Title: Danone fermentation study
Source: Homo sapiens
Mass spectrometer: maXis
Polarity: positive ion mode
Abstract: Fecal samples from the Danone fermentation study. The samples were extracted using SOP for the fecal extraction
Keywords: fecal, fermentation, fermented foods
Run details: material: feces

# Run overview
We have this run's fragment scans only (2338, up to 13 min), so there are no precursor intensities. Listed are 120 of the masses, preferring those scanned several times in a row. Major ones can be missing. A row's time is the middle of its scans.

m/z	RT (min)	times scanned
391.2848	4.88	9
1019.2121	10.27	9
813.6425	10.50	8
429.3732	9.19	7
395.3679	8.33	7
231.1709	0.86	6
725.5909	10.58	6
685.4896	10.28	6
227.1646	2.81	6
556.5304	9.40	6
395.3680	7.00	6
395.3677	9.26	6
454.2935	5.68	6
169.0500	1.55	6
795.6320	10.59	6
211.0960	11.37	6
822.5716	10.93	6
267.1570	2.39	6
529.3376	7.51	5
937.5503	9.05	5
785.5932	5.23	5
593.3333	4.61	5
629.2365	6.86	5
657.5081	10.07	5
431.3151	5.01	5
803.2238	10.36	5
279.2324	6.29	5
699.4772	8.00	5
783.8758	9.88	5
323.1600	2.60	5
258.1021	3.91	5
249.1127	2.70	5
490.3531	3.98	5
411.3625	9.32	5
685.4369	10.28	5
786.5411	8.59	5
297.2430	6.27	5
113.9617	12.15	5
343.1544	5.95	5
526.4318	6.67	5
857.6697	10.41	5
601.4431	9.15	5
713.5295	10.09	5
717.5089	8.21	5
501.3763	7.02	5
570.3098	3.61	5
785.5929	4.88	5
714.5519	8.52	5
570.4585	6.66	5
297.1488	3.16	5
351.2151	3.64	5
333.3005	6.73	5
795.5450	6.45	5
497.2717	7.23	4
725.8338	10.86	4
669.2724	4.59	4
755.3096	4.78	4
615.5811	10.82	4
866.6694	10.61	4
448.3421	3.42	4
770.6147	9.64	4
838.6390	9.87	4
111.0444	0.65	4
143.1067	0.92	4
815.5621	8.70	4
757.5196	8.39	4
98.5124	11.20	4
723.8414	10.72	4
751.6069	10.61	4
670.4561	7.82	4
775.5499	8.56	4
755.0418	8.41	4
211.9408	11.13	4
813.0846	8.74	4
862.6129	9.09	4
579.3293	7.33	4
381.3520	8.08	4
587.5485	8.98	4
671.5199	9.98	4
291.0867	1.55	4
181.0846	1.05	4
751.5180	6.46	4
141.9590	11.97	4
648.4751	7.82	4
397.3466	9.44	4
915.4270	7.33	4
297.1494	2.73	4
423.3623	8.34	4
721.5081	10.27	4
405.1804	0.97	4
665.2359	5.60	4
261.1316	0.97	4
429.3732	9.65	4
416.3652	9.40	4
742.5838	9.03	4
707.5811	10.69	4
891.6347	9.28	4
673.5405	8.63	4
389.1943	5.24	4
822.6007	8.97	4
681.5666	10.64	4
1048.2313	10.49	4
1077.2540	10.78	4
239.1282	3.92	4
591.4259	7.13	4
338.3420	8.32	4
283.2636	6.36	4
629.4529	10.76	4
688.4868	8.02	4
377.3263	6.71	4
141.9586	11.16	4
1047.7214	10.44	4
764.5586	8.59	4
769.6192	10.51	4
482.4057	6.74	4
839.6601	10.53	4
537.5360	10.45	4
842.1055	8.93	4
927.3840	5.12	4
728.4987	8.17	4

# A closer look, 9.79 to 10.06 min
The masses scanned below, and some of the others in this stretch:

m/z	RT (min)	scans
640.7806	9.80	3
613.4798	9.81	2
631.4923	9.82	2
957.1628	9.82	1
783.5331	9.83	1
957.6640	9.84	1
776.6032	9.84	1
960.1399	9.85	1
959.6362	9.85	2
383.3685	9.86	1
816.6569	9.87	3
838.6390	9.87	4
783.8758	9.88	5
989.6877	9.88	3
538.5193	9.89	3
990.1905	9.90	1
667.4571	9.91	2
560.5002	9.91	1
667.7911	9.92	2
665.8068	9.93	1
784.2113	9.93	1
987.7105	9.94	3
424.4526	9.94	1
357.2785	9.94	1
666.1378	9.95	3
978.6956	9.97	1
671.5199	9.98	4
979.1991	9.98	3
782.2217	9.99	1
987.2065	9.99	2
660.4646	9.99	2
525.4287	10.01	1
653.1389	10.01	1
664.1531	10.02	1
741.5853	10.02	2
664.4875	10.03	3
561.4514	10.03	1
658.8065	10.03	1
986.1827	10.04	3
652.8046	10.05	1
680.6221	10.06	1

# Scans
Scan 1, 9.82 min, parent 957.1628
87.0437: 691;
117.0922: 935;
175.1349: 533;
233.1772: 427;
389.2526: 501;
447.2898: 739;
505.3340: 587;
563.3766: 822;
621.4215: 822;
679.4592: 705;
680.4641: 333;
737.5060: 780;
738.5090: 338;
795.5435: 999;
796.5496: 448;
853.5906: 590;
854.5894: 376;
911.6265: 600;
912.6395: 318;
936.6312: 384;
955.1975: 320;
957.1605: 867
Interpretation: Low-mass fragments fit 87.0437 C4H7O2+. No formula scored well. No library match.

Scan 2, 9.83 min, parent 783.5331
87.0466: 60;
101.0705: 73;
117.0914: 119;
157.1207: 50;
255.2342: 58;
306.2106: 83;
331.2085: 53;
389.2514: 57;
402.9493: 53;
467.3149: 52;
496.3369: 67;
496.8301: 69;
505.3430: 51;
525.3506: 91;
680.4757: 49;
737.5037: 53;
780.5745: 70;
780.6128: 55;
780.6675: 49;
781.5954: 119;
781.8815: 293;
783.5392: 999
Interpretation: Low-mass fragments fit 117.0914 C6H13O2+, 101.0705 C4H9N2O+. No formula scored well. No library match.

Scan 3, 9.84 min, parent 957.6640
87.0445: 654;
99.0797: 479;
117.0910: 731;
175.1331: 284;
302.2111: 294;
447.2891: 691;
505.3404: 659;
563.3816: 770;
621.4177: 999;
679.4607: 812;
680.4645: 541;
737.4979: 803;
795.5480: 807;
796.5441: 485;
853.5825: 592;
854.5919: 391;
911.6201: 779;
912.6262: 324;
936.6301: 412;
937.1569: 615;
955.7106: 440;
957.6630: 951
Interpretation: Low-mass fragments fit 117.0910 C6H13O2+, 87.0445 C4H7O2+. No formula scored well. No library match.

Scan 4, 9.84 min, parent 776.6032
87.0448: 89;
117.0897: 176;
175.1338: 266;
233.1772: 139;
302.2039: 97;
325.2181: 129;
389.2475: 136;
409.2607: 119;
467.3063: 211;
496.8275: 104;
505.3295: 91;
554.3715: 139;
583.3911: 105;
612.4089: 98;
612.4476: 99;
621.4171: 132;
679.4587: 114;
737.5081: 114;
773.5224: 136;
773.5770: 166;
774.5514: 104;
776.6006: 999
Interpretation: Ion formula probably C44H83NNaO8+. Another ion of the same compound would help confirm this.

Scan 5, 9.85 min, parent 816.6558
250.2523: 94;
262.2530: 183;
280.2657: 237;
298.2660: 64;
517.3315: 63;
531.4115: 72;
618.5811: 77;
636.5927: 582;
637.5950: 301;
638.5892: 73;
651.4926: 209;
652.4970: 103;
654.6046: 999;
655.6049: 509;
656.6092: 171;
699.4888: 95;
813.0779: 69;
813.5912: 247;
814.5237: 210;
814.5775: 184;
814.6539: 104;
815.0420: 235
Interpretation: C46H90NO10+; most likely C46H89NO10 as [M+H]+. No structure assigned.
Peak assignments:
655.6049 C44H79O3+
654.6046 C40H80NO5+
638.5892 C43H76NO2+
636.5927 C40H78NO4+
618.5811 C40H76NO3+
262.2530 C18H32N+
250.2523 C17H32N+

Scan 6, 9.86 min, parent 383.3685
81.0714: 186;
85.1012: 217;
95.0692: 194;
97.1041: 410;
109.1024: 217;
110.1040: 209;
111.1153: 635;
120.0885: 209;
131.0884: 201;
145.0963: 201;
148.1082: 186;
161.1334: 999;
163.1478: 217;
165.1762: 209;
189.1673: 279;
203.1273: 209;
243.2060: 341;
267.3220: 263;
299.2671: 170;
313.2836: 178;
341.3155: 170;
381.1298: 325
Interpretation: Low-mass fragments fit 163.1478 C12H19+, 148.1082 C5H14N3O2+, 85.1012 C6H13+. No formula scored well. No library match.

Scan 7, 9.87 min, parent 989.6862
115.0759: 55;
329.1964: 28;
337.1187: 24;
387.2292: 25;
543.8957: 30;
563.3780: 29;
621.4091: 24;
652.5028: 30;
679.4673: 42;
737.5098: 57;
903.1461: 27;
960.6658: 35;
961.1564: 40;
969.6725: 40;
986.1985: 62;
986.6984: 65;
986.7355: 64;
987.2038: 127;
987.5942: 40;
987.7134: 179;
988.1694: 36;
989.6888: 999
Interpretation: Low-mass fragments fit 115.0759 C6H11O2+. No formula scored well. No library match.

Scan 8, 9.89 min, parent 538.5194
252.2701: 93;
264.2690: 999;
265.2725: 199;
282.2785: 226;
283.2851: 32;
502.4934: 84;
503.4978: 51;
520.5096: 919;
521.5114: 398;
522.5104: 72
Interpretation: Fragments are those of a ceramide. Mass fits Cer 18:1;O2/16:0, C34H67NO3, as [M+H]+. Double-bond positions are not determined.
Peak assignments:
520.5096 C34H66NO2+ loss of H2O
282.2785 C18H36NO+
264.2690 C18H34N+

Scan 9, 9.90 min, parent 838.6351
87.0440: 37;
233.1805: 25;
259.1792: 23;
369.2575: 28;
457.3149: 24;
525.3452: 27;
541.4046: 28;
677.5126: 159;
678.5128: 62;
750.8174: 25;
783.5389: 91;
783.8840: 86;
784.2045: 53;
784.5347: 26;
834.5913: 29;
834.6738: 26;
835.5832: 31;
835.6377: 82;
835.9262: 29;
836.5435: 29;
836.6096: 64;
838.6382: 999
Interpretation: Appears at about the same time as scan 5, and the two masses fit one molecule, C46H89NO10, as [M+H]+ there and [M+Na]+ here. That would make the ion C46H89NNaO10+.

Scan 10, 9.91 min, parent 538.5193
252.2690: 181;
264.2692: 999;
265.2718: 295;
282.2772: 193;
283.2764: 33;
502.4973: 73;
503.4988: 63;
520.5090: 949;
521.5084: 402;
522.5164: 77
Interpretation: Lipid Cer 18:1;O2/16:0 (C34H67NO3, [M+H]+), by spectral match.
Peak assignments:
520.5090 C34H66NO2+ loss of H2O
502.4973 C34H64NO+ loss of 2 H2O
264.2692 C18H34N+
252.2690 C17H34N+

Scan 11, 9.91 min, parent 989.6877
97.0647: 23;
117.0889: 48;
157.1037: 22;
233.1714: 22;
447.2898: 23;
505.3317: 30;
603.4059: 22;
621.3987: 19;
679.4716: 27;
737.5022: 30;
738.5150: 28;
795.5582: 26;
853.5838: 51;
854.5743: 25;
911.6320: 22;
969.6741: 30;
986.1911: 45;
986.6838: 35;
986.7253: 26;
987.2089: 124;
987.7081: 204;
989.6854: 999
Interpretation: Low-mass fragments fit 97.0647 C6H9O+. No formula scored well. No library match.

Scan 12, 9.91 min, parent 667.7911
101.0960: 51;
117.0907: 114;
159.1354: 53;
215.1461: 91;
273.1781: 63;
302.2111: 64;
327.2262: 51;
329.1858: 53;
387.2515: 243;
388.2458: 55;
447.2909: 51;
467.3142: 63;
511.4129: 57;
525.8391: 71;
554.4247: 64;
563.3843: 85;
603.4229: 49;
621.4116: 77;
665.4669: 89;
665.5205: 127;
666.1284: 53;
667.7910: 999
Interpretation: Likely inorganic or metal-containing ion. This scan alone may not settle the call.

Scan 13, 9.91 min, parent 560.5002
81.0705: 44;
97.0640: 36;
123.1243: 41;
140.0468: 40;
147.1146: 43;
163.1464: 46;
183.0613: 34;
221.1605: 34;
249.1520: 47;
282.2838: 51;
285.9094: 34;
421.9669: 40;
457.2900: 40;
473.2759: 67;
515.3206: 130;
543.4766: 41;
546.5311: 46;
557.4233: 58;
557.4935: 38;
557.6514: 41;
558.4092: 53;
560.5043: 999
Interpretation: Comes out with scan 8, and together they fit one molecule, C34H67NO3, as [M+H]+ there and [M+Na]+ here. So this ion is probably C34H67NNaO3+.

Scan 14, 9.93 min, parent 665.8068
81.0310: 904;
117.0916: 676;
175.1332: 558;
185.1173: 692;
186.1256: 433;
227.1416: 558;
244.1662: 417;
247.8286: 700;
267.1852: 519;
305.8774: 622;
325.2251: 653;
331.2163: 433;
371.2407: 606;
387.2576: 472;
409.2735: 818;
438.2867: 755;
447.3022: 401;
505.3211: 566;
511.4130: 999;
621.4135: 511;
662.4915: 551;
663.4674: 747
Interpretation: Likely inorganic or metal-containing ion. This scan alone may not settle the call.

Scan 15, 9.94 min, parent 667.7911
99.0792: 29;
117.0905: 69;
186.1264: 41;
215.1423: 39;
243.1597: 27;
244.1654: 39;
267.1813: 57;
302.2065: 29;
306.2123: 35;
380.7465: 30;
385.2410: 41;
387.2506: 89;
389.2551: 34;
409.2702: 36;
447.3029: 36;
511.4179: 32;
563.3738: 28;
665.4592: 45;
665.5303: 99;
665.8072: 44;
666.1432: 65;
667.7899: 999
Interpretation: Likely inorganic or metal-containing ion. This scan alone may not settle the call.

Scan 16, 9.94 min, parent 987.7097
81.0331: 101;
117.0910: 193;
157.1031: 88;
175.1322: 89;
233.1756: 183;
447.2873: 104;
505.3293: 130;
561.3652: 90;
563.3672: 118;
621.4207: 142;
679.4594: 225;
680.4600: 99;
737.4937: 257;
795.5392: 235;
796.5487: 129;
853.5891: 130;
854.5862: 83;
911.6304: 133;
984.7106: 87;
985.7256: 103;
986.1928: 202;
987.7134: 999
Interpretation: Low-mass fragments fit 117.0910 C6H13O2+, 81.0331 C5H5O+. No formula scored well. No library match.

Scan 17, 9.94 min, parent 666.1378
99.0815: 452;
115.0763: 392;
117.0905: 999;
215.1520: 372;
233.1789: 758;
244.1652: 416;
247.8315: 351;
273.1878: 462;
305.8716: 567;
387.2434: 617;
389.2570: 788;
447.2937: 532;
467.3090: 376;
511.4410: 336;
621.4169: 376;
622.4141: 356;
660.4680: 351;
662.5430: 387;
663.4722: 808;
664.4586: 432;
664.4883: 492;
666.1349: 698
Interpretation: Likely inorganic or metal-containing ion. This scan alone may not settle the call.

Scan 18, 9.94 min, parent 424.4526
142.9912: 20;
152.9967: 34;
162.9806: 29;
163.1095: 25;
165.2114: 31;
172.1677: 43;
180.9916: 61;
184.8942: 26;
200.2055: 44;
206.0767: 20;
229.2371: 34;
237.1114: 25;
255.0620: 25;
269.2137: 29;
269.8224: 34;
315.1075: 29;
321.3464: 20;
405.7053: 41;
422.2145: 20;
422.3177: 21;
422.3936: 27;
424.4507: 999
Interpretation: Ion formula probably C28H58NO+. This scan alone may not settle the call.

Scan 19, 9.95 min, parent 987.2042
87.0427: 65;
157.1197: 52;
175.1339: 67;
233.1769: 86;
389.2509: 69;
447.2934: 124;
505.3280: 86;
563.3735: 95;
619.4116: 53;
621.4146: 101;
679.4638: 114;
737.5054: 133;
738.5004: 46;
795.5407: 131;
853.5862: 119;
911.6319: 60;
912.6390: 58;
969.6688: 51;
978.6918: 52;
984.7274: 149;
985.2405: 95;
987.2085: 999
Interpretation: No formula scored well. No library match.

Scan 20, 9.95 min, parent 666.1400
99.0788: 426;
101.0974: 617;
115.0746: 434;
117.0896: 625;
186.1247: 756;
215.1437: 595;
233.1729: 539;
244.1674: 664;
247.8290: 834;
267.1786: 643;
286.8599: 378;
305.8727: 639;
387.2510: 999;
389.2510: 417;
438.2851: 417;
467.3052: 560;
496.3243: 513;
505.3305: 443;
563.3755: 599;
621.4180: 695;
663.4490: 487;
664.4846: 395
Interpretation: Likely inorganic or metal-containing ion. This scan alone may not settle the call.

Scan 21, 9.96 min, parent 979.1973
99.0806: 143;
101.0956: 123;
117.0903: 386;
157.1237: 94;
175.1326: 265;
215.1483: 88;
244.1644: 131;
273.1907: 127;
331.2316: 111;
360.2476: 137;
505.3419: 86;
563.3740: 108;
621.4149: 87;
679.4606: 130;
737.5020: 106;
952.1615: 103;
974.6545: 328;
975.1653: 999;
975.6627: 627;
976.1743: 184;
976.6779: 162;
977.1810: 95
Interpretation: Low-mass fragments fit 99.0806 C6H11O+. No formula scored well. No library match.

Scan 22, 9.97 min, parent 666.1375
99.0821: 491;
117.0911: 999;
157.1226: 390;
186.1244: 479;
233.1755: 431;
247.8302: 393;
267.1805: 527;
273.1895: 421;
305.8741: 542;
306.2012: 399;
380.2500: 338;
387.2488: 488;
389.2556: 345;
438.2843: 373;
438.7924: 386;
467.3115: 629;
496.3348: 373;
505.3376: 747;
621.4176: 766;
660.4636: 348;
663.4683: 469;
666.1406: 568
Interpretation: Likely inorganic or metal-containing ion. This scan alone may not settle the call.

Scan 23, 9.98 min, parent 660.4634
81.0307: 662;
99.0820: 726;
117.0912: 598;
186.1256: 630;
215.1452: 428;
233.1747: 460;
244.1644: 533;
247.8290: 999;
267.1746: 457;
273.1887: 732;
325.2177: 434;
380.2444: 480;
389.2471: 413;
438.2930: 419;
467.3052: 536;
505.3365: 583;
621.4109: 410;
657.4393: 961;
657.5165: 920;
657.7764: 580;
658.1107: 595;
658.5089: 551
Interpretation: Low-mass fragments fit 117.0912 C6H13O2+. No formula scored well. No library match.

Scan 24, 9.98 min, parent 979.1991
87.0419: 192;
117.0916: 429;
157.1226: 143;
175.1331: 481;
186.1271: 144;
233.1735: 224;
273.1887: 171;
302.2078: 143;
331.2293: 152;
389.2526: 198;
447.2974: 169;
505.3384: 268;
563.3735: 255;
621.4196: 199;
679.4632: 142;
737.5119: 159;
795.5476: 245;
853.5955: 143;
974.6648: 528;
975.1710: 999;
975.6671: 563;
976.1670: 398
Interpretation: Low-mass fragments fit 157.1226 C9H17O2+, 117.0916 C6H13O2+. No formula scored well. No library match.

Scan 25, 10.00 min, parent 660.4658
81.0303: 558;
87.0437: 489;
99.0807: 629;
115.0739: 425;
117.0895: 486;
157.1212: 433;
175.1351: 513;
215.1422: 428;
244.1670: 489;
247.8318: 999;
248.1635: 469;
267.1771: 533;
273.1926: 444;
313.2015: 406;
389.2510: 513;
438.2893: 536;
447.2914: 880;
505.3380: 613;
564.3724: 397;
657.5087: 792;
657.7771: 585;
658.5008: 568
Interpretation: Low-mass fragments fit 99.0807 C6H11O+, 87.0437 C4H7O2+. No formula scored well. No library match.

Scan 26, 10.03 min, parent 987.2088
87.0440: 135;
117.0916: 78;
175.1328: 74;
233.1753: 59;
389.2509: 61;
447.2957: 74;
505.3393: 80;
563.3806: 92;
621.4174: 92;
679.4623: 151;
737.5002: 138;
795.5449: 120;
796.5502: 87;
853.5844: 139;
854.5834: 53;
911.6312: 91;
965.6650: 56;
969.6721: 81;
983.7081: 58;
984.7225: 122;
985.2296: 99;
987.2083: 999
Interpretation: Low-mass fragments fit 117.0916 C6H13O2+, 87.0440 C4H7O2+. No formula scored well. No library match.

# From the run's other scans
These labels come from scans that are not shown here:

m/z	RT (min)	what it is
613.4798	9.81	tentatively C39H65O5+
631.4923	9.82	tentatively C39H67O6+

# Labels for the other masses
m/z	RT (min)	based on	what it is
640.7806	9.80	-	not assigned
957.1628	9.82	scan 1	not assigned
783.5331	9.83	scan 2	not assigned
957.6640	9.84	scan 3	not assigned
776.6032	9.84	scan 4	tentatively C44H83NNaO8+
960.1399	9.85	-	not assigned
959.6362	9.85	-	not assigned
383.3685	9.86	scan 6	not assigned
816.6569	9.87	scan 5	probably C46H89NO10 [M+H]+
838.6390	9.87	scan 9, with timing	probably [M+Na]+ of the molecule that gives 816.6569 (C46H89NO10)
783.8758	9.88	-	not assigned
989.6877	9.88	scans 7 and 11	not assigned
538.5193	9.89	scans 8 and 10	Cer 18:1;O2/16:0, C34H67NO3 [M+H]+
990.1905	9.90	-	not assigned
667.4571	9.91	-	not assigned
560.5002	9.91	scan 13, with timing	probably [M+Na]+ of the molecule that gives 538.5193 (Cer 18:1;O2/16:0)
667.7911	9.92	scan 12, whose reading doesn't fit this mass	not assigned
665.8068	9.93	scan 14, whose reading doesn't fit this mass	not assigned
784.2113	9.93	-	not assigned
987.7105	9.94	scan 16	not assigned
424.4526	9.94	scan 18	tentatively C28H58NO+
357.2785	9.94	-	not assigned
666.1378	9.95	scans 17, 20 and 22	probably an inorganic or metal-containing ion
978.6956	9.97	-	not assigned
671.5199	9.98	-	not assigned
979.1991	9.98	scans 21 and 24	not assigned
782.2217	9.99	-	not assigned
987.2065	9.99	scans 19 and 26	not assigned
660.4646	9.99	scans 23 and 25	not assigned
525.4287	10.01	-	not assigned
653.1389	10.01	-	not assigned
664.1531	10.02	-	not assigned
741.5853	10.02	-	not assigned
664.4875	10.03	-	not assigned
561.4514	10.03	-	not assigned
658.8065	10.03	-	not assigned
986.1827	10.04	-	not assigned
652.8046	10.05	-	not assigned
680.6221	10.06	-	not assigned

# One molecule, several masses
- At 9.87 min, 2 masses probably come from one molecule, C46H89NO10: 816.6569 [M+H]+ and 838.6390 [M+Na]+.
- At 9.89 min, 2 masses probably come from one molecule, Cer 18:1;O2/16:0 (C34H67NO3): 538.5193 [M+H]+ and 560.5002 [M+Na]+.